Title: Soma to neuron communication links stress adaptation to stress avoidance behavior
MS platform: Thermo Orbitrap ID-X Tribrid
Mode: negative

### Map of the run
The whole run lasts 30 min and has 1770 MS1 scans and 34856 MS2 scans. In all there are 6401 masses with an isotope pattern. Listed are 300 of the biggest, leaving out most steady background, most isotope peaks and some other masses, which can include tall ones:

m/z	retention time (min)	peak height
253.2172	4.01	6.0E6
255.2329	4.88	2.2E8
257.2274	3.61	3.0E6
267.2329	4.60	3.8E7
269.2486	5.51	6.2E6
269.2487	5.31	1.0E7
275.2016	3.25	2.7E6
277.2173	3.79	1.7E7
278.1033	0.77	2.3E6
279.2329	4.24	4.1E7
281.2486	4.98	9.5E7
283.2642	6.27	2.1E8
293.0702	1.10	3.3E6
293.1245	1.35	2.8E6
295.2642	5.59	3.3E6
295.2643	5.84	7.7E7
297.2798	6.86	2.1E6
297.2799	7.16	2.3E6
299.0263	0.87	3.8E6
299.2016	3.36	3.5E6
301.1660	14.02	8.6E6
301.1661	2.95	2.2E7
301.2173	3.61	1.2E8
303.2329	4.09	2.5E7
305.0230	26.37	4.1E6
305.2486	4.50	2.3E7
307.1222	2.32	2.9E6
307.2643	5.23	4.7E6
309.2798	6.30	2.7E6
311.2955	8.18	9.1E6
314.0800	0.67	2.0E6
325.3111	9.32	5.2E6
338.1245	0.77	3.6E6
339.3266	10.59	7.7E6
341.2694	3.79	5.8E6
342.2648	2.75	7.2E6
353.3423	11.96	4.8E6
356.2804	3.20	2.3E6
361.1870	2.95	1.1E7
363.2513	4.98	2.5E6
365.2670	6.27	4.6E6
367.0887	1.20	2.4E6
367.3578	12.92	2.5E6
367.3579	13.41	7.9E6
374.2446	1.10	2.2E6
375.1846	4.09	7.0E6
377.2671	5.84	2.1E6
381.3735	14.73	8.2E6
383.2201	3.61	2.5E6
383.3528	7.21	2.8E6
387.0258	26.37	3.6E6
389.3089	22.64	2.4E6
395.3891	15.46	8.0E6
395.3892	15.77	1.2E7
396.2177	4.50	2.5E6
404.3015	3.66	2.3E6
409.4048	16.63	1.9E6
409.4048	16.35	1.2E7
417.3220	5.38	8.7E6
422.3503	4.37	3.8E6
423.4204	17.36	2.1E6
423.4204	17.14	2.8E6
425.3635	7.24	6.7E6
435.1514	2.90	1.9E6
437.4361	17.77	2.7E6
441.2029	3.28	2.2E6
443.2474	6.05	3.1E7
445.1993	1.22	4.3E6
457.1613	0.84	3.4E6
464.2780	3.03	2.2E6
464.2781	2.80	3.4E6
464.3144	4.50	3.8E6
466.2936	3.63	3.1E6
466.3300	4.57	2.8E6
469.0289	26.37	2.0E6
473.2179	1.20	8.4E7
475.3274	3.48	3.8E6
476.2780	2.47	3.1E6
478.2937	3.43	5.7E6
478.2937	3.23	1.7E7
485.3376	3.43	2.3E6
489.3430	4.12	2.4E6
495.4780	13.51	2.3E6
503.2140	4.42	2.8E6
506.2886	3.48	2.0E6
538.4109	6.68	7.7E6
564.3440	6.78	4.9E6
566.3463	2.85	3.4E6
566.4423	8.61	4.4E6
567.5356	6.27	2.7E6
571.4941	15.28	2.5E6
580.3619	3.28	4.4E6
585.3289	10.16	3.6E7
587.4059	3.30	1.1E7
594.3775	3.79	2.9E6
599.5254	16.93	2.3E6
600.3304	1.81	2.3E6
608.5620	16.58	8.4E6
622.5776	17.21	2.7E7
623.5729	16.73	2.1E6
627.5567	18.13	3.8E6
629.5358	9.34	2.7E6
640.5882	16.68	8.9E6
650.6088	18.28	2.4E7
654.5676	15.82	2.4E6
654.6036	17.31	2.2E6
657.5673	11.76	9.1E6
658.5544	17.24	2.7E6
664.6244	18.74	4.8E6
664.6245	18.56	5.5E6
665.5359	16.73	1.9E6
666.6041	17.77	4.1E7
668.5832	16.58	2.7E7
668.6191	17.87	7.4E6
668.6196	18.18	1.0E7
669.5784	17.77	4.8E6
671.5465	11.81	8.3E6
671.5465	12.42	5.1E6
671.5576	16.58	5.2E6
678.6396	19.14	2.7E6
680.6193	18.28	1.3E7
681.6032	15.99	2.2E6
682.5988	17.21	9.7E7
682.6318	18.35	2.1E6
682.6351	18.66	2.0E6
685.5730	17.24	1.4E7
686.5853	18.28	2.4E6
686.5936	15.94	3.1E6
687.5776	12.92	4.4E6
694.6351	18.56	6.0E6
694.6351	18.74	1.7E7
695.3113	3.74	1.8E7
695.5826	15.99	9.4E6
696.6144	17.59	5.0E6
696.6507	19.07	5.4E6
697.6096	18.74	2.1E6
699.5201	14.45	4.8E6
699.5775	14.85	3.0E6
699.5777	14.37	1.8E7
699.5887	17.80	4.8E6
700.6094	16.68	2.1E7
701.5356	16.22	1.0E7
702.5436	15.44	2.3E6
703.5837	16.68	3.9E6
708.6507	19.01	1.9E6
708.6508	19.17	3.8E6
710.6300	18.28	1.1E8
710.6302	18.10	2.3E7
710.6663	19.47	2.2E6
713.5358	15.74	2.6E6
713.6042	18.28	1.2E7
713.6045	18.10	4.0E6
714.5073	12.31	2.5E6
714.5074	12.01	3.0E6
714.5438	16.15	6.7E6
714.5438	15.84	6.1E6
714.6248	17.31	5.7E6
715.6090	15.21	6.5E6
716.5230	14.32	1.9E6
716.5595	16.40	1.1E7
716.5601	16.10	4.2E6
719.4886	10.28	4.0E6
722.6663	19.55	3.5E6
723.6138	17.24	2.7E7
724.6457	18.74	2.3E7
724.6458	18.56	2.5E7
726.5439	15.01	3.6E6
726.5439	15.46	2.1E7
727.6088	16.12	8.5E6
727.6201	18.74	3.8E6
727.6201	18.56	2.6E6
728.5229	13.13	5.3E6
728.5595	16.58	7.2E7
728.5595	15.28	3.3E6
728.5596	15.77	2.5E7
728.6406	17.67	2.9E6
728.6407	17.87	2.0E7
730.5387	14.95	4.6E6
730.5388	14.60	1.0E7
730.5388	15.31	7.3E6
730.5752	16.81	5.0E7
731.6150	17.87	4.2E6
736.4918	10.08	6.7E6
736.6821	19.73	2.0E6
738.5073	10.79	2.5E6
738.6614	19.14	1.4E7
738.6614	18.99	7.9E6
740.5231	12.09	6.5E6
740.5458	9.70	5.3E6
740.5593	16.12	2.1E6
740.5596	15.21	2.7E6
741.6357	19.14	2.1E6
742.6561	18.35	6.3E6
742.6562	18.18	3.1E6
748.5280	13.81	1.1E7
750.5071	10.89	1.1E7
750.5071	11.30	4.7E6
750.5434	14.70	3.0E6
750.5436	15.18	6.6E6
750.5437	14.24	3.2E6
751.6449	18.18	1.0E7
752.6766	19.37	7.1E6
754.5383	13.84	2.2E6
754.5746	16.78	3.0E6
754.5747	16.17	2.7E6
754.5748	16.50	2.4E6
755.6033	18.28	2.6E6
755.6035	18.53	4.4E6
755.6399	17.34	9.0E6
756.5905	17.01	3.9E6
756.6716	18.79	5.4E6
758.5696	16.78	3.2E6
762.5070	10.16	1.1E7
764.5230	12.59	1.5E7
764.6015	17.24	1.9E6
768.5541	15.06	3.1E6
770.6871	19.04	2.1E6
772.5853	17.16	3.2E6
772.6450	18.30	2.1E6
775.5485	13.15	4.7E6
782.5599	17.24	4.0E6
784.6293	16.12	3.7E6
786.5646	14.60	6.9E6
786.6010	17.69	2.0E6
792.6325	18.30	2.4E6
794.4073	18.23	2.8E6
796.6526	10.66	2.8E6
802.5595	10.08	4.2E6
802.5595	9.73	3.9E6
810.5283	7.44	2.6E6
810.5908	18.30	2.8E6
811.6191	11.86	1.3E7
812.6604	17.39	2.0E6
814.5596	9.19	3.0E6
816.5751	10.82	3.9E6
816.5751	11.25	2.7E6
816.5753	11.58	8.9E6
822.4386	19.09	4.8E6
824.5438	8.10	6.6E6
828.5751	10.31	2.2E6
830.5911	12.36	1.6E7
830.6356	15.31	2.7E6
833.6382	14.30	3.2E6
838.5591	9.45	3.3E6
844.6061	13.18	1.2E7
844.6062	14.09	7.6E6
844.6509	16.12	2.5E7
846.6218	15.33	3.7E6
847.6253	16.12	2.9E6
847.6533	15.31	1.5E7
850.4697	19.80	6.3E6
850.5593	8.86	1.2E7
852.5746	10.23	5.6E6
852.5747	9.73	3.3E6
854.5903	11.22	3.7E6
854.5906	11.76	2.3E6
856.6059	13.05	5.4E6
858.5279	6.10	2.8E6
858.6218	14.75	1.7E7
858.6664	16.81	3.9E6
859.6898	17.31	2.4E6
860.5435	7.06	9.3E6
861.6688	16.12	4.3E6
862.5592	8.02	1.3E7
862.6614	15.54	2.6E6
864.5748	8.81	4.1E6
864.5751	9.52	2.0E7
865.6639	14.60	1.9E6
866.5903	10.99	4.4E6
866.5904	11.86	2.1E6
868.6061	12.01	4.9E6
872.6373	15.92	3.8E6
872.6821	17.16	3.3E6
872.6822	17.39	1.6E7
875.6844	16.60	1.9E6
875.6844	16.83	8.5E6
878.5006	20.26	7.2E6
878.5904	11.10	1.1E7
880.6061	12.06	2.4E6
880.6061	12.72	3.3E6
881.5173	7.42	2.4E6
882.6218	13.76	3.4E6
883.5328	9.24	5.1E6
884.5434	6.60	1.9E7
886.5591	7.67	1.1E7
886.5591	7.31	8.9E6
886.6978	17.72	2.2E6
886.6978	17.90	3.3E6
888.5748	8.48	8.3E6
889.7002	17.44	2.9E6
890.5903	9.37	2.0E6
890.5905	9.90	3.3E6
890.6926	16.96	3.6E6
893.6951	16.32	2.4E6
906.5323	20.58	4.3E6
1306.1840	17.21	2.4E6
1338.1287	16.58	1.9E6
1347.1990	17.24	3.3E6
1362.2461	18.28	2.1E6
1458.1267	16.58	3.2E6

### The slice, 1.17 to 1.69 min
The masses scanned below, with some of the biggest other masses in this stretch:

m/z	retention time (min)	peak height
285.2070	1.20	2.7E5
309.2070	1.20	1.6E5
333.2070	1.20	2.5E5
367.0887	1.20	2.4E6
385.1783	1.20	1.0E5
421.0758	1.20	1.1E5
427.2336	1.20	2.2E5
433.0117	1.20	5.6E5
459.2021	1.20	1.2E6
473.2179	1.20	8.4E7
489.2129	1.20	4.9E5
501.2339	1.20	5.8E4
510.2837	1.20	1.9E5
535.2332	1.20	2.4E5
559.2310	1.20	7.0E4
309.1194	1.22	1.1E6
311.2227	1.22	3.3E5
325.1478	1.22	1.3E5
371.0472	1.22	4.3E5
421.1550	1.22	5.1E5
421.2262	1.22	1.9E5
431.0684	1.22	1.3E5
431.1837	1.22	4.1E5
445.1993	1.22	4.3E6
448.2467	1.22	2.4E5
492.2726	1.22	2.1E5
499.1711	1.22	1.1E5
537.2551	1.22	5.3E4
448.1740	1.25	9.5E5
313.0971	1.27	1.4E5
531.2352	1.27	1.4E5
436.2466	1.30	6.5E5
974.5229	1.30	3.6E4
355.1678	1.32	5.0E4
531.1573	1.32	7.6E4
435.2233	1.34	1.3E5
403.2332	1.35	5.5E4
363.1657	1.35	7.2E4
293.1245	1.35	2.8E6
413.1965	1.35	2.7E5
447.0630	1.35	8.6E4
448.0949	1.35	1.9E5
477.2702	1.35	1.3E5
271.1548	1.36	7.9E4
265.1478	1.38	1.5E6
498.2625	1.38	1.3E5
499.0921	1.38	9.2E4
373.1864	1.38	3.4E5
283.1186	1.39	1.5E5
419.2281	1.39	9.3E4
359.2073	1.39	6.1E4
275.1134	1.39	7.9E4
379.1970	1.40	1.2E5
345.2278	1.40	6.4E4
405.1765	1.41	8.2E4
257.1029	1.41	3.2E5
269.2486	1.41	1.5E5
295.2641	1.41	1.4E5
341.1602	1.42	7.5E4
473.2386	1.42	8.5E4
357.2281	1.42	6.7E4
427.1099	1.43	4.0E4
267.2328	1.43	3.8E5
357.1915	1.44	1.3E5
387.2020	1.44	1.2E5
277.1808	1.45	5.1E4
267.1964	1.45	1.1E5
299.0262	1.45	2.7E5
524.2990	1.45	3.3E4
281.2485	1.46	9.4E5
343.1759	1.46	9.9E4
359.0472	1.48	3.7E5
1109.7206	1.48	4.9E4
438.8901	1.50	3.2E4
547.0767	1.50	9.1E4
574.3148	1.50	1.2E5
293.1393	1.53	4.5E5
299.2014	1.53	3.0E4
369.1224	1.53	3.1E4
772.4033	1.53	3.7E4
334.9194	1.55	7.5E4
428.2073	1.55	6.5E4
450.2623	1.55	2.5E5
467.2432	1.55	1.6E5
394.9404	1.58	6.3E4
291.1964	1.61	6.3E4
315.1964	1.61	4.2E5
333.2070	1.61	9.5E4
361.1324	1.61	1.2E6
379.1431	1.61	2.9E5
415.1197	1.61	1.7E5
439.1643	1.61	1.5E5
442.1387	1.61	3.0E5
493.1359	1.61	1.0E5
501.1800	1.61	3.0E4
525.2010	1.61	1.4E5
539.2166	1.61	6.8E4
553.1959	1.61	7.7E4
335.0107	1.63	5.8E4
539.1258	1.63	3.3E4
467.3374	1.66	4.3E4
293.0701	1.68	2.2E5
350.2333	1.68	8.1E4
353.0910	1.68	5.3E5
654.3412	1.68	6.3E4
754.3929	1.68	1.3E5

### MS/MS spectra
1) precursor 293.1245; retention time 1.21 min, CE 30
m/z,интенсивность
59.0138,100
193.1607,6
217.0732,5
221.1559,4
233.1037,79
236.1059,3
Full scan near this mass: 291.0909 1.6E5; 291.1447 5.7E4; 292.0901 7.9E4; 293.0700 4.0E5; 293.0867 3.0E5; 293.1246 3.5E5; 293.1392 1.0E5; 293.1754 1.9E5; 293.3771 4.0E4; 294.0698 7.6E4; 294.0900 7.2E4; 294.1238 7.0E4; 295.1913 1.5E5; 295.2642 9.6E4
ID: Best ion formula, uncertain: C12H21O8-. Another ion of the same compound would help confirm this. (p = 0.82) The spectrum may be mixed.
Peak formulas, by exact mass:
233.1037 C10H17O6- loss of C2H4O2
59.0138 C2H3O2-

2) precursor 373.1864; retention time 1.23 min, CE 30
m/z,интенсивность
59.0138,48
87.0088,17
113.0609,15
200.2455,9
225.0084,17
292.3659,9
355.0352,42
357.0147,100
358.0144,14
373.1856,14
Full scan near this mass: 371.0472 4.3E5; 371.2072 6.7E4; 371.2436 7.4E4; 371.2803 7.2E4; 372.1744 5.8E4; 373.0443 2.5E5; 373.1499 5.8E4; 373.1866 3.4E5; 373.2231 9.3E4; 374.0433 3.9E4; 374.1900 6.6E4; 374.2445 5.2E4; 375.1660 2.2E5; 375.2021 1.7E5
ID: The ion is C18H29O8-. This scan alone may not settle the call. Some main peaks are unassigned, so the spectrum may be mixed. The spectrum may be mixed.

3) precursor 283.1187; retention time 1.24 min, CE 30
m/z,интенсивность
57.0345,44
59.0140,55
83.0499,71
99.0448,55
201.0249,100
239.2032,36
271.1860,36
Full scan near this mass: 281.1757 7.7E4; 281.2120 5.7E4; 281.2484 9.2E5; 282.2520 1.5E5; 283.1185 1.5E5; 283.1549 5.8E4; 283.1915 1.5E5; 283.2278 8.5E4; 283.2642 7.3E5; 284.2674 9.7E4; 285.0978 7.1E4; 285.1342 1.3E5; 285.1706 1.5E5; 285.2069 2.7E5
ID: Best ion formula, uncertain: C14H19O6-. This scan alone may not settle the call. (p = 0.83) The spectrum may be mixed.
Peak formulas, by exact mass:
99.0448 C5H7O2-
83.0499 C5H7O-
59.0140 C2H3O2-
57.0345 C3H5O-

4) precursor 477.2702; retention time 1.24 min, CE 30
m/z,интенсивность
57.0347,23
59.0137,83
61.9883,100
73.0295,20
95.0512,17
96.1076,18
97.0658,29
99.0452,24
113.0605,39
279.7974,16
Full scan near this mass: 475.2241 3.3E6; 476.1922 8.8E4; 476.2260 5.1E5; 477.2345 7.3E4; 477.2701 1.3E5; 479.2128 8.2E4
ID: Best ion formula, uncertain: C23H41O10-. Another ion of the same compound would help confirm this. (p = 0.69).
Peak formulas, by exact mass:
113.0605 C6H9O2-
99.0452 C5H7O2-
97.0658 C6H9O-
95.0512 C6H7O-
73.0295 C3H5O2-
59.0137 C2H3O2-
57.0347 C3H5O-

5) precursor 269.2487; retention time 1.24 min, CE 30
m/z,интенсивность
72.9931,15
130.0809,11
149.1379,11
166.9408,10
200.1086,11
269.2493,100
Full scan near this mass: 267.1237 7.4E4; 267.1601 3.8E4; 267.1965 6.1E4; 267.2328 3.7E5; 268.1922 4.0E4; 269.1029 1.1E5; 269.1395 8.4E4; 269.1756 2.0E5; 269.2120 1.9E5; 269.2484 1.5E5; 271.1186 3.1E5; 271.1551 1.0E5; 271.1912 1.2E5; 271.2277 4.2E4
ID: Best ion formula, uncertain: C17H33O2-. This scan alone may not settle the call. The spectrum may be mixed.

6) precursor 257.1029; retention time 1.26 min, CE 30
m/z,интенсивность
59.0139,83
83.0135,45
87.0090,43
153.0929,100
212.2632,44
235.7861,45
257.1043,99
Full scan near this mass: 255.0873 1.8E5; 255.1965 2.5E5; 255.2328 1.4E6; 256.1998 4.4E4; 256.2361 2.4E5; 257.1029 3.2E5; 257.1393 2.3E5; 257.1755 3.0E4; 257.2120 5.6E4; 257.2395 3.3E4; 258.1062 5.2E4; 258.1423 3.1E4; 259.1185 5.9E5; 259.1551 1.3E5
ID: The ion is C12H17O6-. (p = 0.98).
Peak formulas, by exact mass:
257.1043 C12H17O6- (precursor)
153.0929 C9H13O2-
87.0090 C3H3O3-
83.0135 C4H3O2-
59.0139 C2H3O2-

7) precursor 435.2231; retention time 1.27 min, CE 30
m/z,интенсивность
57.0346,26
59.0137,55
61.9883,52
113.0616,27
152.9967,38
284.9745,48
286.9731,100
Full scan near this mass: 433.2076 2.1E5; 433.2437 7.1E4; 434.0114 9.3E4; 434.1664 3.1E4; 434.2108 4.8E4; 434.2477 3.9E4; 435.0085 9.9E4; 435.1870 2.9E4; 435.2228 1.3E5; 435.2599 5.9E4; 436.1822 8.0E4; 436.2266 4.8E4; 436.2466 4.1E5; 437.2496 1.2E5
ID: Best ion formula, uncertain: C20H35O10-. This scan alone may not settle the call. Some main peaks are unassigned, so the spectrum may be mixed. The spectrum may be mixed.

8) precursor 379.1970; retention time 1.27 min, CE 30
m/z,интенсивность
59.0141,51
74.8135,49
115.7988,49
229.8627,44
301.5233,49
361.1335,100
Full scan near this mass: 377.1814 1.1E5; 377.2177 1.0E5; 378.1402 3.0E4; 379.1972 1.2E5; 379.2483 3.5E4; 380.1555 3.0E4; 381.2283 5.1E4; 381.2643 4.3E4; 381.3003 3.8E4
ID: Best ion formula, uncertain: C17H31O9-. Another ion of the same compound would help confirm this. Some main peaks are unassigned, so the spectrum may be mixed.

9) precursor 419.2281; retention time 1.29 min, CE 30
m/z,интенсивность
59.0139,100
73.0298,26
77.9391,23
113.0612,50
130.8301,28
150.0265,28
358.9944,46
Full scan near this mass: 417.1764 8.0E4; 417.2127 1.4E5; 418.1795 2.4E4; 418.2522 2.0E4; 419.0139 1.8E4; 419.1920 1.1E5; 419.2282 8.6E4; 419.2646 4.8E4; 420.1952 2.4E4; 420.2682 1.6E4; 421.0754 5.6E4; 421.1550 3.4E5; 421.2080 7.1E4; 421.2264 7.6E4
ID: The ion is C20H35O9-. This scan alone may not settle the call. (p = 0.92) The spectrum may be mixed.
Peak formulas, by exact mass:
113.0612 C6H9O2-
73.0298 C3H5O2-
59.0139 C2H3O2-

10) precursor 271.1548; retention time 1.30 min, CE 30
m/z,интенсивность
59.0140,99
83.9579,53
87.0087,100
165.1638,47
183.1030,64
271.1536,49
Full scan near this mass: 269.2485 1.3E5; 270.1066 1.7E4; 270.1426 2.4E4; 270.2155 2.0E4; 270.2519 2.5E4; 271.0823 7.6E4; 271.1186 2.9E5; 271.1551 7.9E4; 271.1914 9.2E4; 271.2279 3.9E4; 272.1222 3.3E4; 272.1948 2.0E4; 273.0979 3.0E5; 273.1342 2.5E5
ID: The ion is C14H23O5-. (p = 0.90).
Peak formulas, by exact mass:
271.1536 C14H23O5- (precursor)
183.1030 C10H15O3- loss of C4H8O2
87.0087 C3H3O3-
59.0140 C2H3O2-

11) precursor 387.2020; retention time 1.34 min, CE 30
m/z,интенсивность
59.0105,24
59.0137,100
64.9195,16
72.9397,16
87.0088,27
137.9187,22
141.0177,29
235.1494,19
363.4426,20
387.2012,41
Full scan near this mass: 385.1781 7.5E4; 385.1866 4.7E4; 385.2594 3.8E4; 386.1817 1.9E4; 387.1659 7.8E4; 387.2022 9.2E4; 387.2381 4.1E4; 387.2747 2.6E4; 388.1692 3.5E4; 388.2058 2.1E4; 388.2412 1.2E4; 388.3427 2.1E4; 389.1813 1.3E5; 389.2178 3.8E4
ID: The ion is C19H31O8-. This scan alone may not settle the call. (p = 0.98) The spectrum may be mixed.
Peak formulas, by exact mass:
387.2012 C19H31O8- (precursor)
235.1494 C18H19-
87.0088 C3H3O3-
59.0137 C2H3O2-

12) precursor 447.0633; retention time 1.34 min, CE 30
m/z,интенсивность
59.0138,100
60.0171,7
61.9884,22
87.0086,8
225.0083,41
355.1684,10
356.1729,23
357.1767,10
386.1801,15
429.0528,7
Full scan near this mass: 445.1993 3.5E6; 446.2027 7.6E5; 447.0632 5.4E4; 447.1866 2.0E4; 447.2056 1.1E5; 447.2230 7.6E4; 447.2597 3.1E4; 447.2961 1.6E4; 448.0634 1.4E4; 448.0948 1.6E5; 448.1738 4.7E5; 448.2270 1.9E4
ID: No formula scored well. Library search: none. The spectrum may be mixed.

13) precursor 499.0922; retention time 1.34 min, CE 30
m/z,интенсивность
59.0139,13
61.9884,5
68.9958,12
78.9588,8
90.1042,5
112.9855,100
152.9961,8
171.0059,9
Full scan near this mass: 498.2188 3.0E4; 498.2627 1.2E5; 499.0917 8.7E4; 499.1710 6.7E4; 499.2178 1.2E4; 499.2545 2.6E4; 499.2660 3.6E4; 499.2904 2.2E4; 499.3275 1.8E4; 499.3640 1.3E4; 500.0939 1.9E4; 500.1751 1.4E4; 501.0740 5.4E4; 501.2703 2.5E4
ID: No formula scored well. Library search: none. The spectrum may be mixed.

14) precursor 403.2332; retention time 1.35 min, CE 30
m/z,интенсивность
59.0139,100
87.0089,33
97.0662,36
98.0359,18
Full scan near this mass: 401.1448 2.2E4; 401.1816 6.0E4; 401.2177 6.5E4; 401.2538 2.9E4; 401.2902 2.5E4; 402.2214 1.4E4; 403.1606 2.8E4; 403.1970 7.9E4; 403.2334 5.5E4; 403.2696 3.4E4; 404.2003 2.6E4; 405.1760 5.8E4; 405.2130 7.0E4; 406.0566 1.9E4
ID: The ion is C20H35O8-. (p = 0.92).
Peak formulas, by exact mass:
97.0662 C6H9O-
87.0089 C3H3O3-
59.0139 C2H3O2-

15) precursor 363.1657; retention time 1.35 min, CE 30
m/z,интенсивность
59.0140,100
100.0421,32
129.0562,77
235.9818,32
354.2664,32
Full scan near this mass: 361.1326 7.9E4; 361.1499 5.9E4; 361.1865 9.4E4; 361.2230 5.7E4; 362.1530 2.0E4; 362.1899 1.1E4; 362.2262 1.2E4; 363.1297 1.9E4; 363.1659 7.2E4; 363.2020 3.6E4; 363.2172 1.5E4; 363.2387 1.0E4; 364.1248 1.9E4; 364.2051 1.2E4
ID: Best ion formula, uncertain: C16H27O9-. (p = 0.89) The spectrum may be mixed.
Peak formulas, by exact mass:
129.0562 C6H9O3-
59.0140 C2H3O2-

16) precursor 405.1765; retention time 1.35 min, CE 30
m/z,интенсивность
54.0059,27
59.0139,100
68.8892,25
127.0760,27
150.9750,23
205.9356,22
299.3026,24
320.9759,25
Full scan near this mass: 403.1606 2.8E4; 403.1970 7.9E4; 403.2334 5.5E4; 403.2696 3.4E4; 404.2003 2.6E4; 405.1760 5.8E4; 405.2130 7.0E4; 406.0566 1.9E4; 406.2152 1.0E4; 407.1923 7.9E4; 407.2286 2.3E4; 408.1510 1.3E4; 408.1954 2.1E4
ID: Best ion formula, uncertain: C18H29O10-. This scan alone may not settle the call. Some main peaks are unassigned, so the spectrum may be mixed. The spectrum may be mixed.

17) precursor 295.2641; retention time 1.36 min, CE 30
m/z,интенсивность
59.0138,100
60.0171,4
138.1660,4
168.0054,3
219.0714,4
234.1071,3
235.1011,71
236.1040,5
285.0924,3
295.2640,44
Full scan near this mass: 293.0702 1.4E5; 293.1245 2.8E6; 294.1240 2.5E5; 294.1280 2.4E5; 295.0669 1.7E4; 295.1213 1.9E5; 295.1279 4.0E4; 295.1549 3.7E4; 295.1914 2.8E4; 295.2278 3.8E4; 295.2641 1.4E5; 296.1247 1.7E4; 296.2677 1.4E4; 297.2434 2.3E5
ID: Best ion formula, uncertain: C19H35O2-. This scan alone may not settle the call. (p = 0.78) The spectrum may be mixed.
Peak formulas, by exact mass:
295.2640 C19H35O2- (precursor)
59.0138 C2H3O2-

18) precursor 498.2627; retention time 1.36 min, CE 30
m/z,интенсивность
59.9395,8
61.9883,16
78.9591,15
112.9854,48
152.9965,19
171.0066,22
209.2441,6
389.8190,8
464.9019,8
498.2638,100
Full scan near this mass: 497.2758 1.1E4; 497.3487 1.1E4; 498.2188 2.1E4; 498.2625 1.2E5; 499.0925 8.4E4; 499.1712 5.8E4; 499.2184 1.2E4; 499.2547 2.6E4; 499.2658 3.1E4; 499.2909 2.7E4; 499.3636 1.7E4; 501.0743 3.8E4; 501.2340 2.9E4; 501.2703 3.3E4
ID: Best ion formula, uncertain: C25H41NO7P-. The call may need more than this one scan.

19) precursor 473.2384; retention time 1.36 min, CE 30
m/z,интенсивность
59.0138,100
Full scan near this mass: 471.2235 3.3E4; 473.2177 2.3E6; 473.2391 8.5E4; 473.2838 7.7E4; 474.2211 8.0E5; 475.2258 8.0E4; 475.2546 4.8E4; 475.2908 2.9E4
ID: Best ion formula, uncertain: C23H37O10-. Another ion of the same compound would help confirm this. (p = 0.87) The spectrum may be mixed.
Peak formulas, by exact mass:
59.0138 C2H3O2-

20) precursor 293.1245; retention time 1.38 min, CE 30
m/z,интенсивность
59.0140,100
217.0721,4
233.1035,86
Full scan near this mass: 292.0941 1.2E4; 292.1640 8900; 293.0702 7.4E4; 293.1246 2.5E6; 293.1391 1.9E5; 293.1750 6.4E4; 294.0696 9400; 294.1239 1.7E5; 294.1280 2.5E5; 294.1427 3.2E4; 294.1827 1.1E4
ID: Best ion formula, uncertain: C12H21O8-. Another ion of the same compound would help confirm this. (p = 0.83).
Peak formulas, by exact mass:
233.1035 C10H17O6- loss of C2H4O2
217.0721 C9H13O6- loss of C3H8O2
59.0140 C2H3O2-

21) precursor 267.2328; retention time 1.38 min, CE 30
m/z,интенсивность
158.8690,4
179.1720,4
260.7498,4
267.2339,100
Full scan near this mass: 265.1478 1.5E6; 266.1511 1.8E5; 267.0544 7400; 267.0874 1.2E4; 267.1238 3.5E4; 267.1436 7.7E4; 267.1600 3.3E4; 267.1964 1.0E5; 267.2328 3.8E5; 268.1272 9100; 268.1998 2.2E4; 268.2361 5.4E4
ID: The ion is C17H31O2-. This scan alone may not settle the call.

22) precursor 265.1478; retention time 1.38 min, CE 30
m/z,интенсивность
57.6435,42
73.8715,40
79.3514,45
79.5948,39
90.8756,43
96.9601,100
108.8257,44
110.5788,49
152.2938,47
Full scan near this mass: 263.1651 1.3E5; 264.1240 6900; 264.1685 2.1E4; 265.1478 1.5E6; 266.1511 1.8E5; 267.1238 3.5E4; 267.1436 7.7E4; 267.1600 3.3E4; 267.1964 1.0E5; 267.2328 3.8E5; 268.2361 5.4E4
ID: The ion is C12H25O4S-. This scan alone may not settle the call. Some main peaks are unassigned, so the spectrum may be mixed.

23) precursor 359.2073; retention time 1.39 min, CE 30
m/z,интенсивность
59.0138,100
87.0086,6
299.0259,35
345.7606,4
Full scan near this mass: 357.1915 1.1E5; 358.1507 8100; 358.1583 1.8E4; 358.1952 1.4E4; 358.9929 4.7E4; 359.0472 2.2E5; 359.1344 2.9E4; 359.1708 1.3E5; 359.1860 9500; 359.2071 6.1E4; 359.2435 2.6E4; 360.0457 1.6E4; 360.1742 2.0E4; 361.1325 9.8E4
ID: Best ion formula, uncertain: C18H31O7-. (p = 0.55) The spectrum may be mixed.
Peak formulas, by exact mass:
87.0086 C3H3O3-
59.0138 C2H3O2-

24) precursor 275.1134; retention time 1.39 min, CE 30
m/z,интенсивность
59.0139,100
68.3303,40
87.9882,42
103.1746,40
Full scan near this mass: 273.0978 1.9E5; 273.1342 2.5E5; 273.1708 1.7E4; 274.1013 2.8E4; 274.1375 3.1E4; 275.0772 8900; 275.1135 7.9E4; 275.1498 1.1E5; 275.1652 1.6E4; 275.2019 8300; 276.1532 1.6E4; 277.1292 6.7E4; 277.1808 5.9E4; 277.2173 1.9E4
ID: The ion is C12H19O7-. This scan alone may not settle the call. The spectrum may be mixed.

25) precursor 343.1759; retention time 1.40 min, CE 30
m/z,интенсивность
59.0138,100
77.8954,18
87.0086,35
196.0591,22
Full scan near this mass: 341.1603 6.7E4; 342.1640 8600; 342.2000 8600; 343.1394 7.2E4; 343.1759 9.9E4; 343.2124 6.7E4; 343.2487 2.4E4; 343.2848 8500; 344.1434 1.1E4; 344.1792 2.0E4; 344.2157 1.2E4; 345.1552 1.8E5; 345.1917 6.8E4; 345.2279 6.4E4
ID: The ion is C17H27O7-. (p = 0.96).
Peak formulas, by exact mass:
87.0086 C3H3O3-
59.0138 C2H3O2-

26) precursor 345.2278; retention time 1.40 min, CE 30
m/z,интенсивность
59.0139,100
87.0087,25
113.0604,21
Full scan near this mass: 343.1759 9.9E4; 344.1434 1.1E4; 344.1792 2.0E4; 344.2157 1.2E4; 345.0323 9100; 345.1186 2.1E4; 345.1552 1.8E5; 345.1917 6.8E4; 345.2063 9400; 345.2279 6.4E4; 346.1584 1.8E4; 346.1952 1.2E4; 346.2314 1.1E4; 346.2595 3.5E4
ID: Best ion formula, uncertain: C18H33O6-. (p = 0.85) The spectrum may be mixed.
Peak formulas, by exact mass:
113.0604 C6H9O2-
87.0087 C3H3O3-
59.0139 C2H3O2-

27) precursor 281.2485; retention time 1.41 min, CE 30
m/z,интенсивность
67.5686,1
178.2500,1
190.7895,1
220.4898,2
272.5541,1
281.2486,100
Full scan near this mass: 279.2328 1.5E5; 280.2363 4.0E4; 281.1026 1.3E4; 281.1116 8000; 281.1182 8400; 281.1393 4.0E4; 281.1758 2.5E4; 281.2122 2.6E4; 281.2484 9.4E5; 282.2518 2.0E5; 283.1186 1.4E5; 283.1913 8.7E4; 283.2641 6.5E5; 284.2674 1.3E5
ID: The ion is C18H33O2-. This scan alone may not settle the call.

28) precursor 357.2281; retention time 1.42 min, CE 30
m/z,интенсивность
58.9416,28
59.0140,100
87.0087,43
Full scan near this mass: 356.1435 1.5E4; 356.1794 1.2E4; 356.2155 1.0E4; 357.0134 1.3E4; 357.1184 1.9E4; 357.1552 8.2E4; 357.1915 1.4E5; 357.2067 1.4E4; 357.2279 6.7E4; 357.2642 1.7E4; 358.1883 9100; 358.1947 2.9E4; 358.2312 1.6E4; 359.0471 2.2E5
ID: The ion is C19H33O6-. (p = 0.90).
Peak formulas, by exact mass:
87.0087 C3H3O3-
59.0140 C2H3O2-

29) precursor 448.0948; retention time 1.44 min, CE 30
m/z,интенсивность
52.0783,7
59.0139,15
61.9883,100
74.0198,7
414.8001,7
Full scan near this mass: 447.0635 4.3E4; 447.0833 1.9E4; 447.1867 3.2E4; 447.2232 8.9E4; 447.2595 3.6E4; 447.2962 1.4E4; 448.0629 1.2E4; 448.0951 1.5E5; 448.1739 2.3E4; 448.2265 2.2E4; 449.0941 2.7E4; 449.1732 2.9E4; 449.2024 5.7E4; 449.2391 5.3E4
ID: Tentative formulas, best first: C14H26NO11S2-, score 0.83. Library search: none.

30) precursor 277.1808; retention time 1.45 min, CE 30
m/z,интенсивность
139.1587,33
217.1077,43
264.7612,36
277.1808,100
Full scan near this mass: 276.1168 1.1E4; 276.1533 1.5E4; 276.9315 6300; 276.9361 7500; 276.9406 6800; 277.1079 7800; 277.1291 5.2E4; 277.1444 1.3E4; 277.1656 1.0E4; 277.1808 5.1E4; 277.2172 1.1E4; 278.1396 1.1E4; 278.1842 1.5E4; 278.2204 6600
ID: Best ion formula, uncertain: C17H25O3-. This scan alone may not settle the call. The spectrum may be mixed.

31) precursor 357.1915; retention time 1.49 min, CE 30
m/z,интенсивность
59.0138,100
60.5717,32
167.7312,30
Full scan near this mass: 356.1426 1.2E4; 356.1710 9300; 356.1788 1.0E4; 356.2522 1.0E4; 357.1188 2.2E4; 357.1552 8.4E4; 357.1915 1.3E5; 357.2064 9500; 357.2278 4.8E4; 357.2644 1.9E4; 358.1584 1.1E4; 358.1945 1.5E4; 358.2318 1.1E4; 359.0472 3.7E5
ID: The ion is C18H29O7-. This scan alone may not settle the call. (p = 0.97) The spectrum may be mixed.
Peak formulas, by exact mass:
59.0138 C2H3O2-

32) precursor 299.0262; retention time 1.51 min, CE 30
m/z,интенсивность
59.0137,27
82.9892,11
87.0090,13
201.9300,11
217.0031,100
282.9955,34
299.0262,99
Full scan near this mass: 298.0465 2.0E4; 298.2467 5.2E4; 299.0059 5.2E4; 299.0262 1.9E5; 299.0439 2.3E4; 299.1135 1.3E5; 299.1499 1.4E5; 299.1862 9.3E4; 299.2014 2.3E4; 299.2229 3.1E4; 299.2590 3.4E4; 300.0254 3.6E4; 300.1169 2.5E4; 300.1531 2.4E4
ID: No formula scored well. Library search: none. The spectrum may be mixed.

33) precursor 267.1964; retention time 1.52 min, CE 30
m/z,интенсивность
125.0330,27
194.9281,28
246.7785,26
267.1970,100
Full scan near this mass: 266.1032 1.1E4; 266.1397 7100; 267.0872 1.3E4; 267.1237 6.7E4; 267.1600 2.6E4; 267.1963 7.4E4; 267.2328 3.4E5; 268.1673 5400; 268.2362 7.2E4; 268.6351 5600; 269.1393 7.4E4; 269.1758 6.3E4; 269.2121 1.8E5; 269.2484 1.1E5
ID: The ion is C16H27O3-. Another ion of the same compound would help confirm this. The spectrum may be mixed.

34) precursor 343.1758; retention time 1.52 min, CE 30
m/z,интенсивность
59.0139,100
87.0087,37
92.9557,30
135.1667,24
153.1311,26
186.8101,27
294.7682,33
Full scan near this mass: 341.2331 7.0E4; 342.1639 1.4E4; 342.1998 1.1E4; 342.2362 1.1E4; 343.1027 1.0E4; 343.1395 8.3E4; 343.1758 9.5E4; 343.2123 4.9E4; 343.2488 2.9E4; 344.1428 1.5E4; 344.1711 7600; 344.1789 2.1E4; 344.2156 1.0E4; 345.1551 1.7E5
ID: Best ion formula, uncertain: C17H27O7-. Some main peaks are unassigned, so the spectrum may be mixed. The spectrum may be mixed.

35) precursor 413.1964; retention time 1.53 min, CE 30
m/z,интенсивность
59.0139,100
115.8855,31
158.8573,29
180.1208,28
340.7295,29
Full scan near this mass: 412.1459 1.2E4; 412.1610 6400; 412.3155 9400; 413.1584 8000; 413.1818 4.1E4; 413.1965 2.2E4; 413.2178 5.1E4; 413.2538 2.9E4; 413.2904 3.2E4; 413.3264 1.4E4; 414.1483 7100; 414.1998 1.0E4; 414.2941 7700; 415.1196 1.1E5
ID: Best ion formula, uncertain: C24H29O6-. This scan alone may not settle the call. Some main peaks are unassigned, so the spectrum may be mixed. The spectrum may be mixed.

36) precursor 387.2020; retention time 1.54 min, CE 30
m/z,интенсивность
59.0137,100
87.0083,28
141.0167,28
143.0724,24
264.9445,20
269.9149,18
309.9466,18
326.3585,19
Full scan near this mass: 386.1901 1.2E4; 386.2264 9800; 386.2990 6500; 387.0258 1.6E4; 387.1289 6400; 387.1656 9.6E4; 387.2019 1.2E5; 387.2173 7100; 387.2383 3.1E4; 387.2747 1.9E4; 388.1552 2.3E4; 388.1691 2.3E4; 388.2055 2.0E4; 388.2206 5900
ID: Best ion formula, uncertain: C19H31O8-. This scan alone may not settle the call. (p = 0.90) The spectrum may be mixed.
Peak formulas, by exact mass:
143.0724 C7H11O3-
87.0083 C3H3O3-
59.0137 C2H3O2-

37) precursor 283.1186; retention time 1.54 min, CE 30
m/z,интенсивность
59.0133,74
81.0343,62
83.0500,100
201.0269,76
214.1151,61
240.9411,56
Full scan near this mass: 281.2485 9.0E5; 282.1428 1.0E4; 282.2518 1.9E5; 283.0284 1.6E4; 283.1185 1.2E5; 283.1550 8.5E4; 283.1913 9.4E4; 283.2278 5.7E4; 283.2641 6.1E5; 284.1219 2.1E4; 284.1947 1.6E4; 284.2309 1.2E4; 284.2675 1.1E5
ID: Best ion formula, uncertain: C14H19O6-. This scan alone may not settle the call. (p = 0.78) The spectrum may be mixed.
Peak formulas, by exact mass:
83.0500 C5H7O-
81.0343 C5H5O-
59.0133 C2H3O2-

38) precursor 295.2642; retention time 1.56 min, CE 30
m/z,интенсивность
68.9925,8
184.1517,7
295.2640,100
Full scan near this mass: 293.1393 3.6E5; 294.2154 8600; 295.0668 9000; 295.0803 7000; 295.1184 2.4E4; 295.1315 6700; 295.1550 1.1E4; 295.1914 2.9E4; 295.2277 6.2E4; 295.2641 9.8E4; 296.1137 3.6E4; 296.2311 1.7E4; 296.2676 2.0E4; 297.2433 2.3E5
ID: Best ion formula, uncertain: C19H35O2-. This scan alone may not settle the call. The spectrum may be mixed.

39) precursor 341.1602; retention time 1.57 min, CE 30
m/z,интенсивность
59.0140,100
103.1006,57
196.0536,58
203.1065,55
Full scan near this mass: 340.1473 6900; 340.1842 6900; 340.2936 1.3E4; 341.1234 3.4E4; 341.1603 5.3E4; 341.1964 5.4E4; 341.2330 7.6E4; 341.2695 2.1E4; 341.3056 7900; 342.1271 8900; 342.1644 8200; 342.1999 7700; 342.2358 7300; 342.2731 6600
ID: Best ion formula, uncertain: C17H25O7-. The spectrum may be mixed.

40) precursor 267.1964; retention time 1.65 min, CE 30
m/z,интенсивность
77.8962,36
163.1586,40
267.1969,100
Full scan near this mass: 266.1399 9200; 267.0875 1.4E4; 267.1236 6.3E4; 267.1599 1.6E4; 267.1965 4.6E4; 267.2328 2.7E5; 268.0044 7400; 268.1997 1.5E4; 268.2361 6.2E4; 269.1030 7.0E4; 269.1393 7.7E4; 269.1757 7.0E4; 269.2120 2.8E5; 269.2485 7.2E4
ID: Best ion formula, uncertain: C16H27O3-. Another ion of the same compound would help confirm this. The spectrum may be mixed.

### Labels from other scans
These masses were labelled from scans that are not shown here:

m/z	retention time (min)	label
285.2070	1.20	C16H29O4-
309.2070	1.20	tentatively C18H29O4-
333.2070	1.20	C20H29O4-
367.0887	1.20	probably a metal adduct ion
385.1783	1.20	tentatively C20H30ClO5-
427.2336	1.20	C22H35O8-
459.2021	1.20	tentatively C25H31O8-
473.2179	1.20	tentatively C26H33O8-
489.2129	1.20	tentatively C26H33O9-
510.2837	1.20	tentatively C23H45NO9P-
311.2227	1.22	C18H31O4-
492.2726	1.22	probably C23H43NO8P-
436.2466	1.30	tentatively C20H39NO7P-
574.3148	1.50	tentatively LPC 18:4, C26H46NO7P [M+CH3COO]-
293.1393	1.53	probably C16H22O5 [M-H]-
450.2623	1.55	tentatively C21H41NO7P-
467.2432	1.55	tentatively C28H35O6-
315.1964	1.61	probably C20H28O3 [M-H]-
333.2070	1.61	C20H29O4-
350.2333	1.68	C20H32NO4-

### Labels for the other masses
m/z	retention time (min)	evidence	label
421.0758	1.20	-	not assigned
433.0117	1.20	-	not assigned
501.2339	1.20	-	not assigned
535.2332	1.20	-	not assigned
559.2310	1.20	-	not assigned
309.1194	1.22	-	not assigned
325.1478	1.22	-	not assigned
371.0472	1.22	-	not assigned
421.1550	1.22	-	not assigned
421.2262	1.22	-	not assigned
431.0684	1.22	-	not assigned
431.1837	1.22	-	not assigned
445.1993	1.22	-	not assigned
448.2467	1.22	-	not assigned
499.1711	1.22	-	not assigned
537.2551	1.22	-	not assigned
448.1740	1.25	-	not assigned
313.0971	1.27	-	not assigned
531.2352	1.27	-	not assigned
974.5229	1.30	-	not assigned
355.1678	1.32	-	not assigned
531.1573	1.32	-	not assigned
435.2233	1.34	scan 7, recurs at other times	tentatively C20H35O10- (the spectrum may be mixed) (perhaps background, or a peak's tail)
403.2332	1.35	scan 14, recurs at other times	C20H35O8- (perhaps background, or a peak's tail)
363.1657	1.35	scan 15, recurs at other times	tentatively C16H27O9- (the spectrum may be mixed) (perhaps background, or a peak's tail)
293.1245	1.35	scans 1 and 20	tentatively C12H21O8- (the spectrum may be mixed)
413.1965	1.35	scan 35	tentatively C24H29O6- (the spectrum may be mixed)
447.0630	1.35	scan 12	not assigned
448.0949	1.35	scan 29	not assigned
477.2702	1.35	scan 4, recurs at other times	tentatively C23H41O10- (perhaps background, or a peak's tail)
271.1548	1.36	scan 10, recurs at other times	C14H23O5- (perhaps background, or a peak's tail)
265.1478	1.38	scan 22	probably C12H25O4S- (the spectrum may be mixed)
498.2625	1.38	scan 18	tentatively C25H41NO7P-
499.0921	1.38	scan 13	not assigned
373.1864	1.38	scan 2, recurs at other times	probably C18H29O8- (the spectrum may be mixed) (perhaps background, or a peak's tail)
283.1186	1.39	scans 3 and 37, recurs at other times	tentatively C14H19O6- (the spectrum may be mixed) (perhaps background, or a peak's tail)
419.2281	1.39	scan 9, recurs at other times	probably C20H35O9- (the spectrum may be mixed) (perhaps background, or a peak's tail)
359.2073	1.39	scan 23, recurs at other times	tentatively C18H31O7- (the spectrum may be mixed) (perhaps background, or a peak's tail)
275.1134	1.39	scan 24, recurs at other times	probably C12H19O7- (the spectrum may be mixed) (perhaps background, or a peak's tail)
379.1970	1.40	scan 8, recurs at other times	tentatively C17H31O9- (the spectrum may be mixed) (perhaps background, or a peak's tail)
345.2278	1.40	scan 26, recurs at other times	tentatively C18H33O6- (the spectrum may be mixed) (perhaps background, or a peak's tail)
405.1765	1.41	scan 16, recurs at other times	tentatively C18H29O10- (the spectrum may be mixed) (perhaps background, or a peak's tail)
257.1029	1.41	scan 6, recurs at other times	C12H17O6- (perhaps background, or a peak's tail)
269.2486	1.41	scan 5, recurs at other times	tentatively C17H33O2- (the spectrum may be mixed) (perhaps background, or a peak's tail)
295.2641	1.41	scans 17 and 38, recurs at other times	tentatively C19H35O2- (the spectrum may be mixed) (perhaps background, or a peak's tail)
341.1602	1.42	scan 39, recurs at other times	tentatively C17H25O7- (the spectrum may be mixed) (perhaps background, or a peak's tail)
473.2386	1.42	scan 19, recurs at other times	tentatively C23H37O10- (the spectrum may be mixed) (perhaps background, or a peak's tail)
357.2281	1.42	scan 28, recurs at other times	C19H33O6- (perhaps background, or a peak's tail)
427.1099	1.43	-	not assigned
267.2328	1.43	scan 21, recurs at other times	probably C17H31O2- (perhaps background, or a peak's tail)
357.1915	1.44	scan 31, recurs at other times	probably C18H29O7- (the spectrum may be mixed) (perhaps background, or a peak's tail)
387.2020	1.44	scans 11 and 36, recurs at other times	probably C19H31O8- (the spectrum may be mixed) (perhaps background, or a peak's tail)
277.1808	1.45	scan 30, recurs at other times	tentatively C17H25O3- (the spectrum may be mixed) (perhaps background, or a peak's tail)
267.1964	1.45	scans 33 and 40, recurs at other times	probably C16H27O3- (the spectrum may be mixed) (perhaps background, or a peak's tail)
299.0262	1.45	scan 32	not assigned
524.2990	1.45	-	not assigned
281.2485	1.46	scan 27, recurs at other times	probably C18H33O2- (perhaps background, or a peak's tail)
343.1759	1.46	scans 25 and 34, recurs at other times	C17H27O7- (perhaps background, or a peak's tail)
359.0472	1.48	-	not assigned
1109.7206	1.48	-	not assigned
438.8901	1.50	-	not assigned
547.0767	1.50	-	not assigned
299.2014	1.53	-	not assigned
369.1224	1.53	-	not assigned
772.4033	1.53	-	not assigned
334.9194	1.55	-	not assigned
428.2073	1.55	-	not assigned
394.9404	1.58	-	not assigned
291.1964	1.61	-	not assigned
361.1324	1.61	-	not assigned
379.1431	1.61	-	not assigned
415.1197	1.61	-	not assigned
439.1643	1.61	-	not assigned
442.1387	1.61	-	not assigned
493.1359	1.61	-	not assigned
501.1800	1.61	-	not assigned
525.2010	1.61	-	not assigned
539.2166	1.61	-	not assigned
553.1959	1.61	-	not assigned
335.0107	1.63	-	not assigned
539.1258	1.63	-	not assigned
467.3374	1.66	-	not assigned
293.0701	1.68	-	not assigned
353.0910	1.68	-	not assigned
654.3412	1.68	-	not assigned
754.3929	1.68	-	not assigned